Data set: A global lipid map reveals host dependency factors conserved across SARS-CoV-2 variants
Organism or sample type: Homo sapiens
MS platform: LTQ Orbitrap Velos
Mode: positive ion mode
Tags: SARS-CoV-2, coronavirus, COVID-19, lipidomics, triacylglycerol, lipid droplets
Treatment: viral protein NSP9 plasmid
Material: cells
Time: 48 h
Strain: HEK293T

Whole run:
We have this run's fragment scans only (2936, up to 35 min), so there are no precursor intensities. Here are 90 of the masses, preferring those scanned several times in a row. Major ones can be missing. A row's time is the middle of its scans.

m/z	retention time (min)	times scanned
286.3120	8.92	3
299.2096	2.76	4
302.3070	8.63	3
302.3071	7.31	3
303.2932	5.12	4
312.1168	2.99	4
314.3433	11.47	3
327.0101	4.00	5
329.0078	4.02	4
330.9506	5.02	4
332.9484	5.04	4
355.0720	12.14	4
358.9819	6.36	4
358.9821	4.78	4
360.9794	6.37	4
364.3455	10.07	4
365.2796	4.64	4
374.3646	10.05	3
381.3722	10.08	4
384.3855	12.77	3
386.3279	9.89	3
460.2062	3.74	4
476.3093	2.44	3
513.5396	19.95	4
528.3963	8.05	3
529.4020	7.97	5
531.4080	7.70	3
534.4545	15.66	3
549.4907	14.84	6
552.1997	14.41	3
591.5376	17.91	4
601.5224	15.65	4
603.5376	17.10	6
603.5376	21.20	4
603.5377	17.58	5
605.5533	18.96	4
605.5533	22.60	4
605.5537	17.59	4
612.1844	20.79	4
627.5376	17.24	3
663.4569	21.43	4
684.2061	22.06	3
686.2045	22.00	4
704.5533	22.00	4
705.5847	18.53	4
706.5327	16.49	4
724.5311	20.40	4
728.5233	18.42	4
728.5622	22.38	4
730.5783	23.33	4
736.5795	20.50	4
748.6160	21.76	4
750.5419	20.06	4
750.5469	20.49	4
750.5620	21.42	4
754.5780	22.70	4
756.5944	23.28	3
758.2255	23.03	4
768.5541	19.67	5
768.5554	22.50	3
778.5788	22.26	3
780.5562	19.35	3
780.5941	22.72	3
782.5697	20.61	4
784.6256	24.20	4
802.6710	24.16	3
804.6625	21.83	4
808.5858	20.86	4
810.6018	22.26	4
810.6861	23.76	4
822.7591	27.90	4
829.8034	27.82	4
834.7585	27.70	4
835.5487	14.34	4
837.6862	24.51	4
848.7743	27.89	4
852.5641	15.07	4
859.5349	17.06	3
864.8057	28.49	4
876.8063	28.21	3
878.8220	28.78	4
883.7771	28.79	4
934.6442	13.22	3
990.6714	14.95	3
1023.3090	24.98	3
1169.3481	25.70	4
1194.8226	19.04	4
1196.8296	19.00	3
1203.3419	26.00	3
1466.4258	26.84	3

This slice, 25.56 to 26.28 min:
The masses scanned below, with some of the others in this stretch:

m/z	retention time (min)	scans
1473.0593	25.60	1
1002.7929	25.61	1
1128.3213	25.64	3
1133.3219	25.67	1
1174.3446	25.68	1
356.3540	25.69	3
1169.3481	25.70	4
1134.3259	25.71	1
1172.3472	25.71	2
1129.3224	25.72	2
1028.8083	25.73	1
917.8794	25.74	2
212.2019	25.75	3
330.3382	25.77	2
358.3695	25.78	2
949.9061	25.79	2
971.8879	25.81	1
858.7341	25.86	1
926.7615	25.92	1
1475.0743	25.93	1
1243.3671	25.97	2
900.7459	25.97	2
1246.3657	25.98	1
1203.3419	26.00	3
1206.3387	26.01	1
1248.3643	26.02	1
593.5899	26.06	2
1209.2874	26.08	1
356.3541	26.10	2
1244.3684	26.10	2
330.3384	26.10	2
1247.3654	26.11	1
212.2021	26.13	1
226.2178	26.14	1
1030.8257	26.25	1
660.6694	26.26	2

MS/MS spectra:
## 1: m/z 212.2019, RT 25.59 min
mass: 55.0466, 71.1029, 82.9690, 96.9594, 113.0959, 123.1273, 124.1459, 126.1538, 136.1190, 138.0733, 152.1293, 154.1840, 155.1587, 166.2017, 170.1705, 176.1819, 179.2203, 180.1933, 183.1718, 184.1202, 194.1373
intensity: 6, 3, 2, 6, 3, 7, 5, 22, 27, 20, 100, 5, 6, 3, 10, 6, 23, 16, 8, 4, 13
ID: Ion formula probably C13H26NO+. Much of the strong signal is not assigned to this ion.

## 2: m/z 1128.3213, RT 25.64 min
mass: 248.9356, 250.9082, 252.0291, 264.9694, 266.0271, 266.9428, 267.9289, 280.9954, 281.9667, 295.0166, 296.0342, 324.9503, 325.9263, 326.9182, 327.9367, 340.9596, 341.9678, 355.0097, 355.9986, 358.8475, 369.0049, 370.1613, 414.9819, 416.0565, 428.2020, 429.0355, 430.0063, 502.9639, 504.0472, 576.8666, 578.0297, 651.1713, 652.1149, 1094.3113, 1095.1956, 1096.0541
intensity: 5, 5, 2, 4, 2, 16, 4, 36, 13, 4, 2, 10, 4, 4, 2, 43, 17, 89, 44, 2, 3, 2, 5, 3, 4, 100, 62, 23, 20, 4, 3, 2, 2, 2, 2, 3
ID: Likely siloxane background ion. This scan alone may not settle the call. Estimated probability 0.93.

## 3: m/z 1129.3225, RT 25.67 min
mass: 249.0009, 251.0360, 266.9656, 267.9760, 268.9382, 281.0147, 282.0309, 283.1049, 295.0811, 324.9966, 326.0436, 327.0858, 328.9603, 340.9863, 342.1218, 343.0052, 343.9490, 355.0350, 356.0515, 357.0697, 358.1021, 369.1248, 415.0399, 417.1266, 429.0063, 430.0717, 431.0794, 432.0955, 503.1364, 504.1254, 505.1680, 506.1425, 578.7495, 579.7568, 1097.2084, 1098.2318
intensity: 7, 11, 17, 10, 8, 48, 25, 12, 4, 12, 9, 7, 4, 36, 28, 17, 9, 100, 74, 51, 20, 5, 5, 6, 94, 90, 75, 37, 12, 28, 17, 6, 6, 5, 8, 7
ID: Likely siloxane background ion. This scan alone may not settle the call. Estimated probability 0.93.

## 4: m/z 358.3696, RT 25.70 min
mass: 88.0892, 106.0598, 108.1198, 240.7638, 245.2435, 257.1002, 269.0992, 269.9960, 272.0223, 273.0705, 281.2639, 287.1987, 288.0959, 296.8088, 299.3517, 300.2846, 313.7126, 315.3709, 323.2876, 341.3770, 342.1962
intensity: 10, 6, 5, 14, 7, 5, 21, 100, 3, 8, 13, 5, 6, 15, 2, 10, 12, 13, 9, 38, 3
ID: Composition C22H48NO2+; not identified further.

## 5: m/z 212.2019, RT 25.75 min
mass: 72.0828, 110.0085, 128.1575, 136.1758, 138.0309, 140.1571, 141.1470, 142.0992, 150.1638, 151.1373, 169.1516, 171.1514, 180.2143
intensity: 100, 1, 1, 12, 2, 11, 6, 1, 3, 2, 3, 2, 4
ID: Ion formula probably C13H26NO+. Much of the strong signal is not assigned to this ion.

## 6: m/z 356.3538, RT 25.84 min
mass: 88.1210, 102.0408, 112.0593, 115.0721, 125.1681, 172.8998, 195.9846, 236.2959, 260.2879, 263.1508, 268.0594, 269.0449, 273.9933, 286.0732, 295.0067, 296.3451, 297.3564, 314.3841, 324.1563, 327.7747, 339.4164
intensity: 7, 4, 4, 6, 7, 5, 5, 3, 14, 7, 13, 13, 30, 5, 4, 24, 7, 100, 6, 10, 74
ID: Ion formula probably C22H46NO2+. Much of the strong signal is not assigned to this ion.

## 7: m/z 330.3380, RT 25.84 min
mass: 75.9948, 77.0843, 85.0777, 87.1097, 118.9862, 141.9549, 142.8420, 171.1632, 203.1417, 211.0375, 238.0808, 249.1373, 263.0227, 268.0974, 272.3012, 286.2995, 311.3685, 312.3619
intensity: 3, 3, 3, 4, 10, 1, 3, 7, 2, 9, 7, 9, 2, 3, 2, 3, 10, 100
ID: Ion formula probably C20H44NO2+. Much of the strong signal is not assigned to this ion.

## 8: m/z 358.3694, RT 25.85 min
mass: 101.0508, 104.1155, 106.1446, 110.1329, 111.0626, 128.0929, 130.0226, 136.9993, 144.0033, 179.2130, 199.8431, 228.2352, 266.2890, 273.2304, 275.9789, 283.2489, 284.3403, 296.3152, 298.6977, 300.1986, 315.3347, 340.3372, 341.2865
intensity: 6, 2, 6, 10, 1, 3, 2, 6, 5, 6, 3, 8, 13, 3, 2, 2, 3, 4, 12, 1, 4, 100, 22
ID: Ion formula probably C22H48NO2+.

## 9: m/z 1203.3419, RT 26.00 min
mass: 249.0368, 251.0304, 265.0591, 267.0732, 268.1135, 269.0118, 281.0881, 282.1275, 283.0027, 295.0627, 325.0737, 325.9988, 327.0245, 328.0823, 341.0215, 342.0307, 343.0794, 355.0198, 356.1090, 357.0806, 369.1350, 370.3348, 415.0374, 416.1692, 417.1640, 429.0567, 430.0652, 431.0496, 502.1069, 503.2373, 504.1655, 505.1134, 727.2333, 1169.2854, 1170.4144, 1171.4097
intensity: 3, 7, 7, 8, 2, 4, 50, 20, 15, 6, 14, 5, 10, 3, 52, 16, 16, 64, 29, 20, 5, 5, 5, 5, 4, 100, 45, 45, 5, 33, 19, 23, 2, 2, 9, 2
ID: Likely siloxane background ion. This scan alone may not settle the call. Estimated probability 0.93.

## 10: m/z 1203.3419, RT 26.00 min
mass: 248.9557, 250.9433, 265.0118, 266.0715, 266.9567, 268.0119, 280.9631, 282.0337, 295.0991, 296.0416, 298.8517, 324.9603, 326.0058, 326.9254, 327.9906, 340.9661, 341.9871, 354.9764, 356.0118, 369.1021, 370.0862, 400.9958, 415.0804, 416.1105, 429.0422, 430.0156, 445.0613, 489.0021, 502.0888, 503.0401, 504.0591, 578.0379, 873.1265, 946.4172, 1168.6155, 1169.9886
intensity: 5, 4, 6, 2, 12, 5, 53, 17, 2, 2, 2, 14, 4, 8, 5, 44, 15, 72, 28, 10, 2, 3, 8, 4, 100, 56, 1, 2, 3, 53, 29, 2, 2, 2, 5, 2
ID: Likely siloxane background ion. This scan alone may not settle the call. Estimated probability 0.93.

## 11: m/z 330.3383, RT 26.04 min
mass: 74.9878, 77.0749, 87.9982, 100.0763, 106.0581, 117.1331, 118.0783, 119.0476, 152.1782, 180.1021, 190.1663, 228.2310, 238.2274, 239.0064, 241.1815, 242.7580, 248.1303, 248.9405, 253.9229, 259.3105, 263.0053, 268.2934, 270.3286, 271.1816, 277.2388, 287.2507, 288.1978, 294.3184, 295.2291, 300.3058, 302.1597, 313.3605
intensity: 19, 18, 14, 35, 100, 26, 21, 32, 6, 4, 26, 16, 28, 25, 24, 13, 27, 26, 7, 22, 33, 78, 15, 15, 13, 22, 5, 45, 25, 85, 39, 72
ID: Ion formula probably C20H44NO2+. Much of the strong signal is not assigned to this ion.

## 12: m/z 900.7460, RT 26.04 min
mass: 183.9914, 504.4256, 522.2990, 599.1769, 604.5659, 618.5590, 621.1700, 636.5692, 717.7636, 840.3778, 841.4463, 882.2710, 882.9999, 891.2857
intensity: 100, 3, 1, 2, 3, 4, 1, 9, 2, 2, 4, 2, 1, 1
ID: Ion formula probably C52H103NO8P+.

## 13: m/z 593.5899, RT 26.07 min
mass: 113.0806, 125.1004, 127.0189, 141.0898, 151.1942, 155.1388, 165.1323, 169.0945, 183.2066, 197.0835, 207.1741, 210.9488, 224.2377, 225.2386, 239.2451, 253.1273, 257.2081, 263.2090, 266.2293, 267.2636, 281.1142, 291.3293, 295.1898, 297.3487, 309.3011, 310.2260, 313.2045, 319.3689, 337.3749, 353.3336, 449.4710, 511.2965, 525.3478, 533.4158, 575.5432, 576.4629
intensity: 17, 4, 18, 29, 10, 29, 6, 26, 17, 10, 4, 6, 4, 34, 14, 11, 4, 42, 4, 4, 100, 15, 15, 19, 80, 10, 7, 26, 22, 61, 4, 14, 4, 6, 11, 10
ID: Ion formula probably C39H77O3+. This ion alone may not settle the call. Much of the strong signal is not assigned to this ion.

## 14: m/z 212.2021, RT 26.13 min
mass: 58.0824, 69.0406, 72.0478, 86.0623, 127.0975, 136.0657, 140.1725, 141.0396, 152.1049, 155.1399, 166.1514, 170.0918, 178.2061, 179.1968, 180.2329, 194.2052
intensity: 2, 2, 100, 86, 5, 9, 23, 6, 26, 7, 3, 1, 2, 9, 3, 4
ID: Composition C13H26NO+; not identified further. This scan alone may not settle the call. Much of the strong signal is not assigned to this ion.

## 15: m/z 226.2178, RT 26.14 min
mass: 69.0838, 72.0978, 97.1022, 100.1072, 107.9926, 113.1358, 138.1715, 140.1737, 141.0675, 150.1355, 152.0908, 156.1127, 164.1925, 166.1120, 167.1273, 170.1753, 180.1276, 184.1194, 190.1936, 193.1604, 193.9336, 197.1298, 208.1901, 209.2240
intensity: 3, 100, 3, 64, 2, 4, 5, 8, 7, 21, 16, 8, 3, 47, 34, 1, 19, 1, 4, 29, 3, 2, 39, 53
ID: Ion formula probably C14H28NO+. This scan alone may not settle the call. Much of the strong signal is not assigned to this ion.

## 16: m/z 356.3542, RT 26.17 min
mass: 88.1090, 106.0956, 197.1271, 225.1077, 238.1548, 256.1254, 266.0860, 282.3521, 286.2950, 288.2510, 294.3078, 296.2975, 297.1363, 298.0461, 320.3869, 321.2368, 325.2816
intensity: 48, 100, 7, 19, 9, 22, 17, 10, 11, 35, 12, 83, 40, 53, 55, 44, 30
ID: Composition C22H46NO2+; not identified further. Much of the strong signal is not assigned to this ion.

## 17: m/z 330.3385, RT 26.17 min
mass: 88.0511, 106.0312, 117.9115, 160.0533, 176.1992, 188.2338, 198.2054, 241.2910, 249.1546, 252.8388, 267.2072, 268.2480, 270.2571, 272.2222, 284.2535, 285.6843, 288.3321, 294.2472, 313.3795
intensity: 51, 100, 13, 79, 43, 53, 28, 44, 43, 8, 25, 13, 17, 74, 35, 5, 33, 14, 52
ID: Ion formula probably C20H44NO2+. Much of the strong signal is not assigned to this ion.

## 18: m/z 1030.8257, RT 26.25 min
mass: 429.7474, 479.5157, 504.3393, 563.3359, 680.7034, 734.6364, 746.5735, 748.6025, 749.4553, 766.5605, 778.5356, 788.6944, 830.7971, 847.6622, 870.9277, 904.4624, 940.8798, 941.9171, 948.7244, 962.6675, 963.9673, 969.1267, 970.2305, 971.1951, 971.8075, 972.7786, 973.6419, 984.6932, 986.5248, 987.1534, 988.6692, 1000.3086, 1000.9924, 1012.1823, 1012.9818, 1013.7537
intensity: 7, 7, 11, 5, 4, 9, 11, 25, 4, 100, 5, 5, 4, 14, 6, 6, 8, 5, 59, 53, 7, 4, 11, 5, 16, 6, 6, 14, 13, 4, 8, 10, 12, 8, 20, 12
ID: Ion formula probably C62H113NO8P+.

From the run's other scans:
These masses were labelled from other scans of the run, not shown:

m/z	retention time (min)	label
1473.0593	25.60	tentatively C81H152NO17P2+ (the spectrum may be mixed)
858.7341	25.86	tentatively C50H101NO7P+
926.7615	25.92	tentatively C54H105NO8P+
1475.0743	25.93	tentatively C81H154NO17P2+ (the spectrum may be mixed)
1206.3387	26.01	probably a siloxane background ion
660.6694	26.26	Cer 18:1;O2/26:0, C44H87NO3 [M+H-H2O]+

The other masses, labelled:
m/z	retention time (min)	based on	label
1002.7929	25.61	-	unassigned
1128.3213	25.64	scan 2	probably a siloxane background ion
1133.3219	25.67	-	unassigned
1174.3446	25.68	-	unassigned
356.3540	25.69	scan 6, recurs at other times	tentatively C22H46NO2+ (the spectrum may be mixed) (perhaps background, or a peak's tail)
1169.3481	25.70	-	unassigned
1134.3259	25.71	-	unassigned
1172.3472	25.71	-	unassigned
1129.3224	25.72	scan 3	probably a siloxane background ion
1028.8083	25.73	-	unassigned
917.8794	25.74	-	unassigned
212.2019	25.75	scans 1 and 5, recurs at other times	tentatively C13H26NO+ (the spectrum may be mixed) (perhaps background, or a peak's tail)
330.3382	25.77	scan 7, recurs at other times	tentatively C20H44NO2+ (the spectrum may be mixed) (perhaps background, or a peak's tail)
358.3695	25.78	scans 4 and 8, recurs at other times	probably C22H48NO2+ (perhaps background, or a peak's tail)
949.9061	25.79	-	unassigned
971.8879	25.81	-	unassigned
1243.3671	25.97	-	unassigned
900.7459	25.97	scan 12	tentatively C52H103NO8P+
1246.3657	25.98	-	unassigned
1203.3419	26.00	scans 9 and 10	probably a siloxane background ion
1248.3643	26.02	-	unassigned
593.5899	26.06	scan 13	tentatively C39H77O3+ (the spectrum may be mixed)
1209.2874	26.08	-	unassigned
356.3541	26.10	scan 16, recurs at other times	probably C22H46NO2+ (the spectrum may be mixed) (perhaps background, or a peak's tail)
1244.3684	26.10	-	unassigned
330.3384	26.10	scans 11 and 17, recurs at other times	tentatively C20H44NO2+ (the spectrum may be mixed) (perhaps background, or a peak's tail)
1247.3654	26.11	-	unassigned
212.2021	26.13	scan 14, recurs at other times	probably C13H26NO+ (the spectrum may be mixed) (perhaps background, or a peak's tail)
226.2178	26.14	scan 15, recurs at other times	tentatively C14H28NO+ (the spectrum may be mixed) (perhaps background, or a peak's tail)
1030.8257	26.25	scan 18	tentatively C62H113NO8P+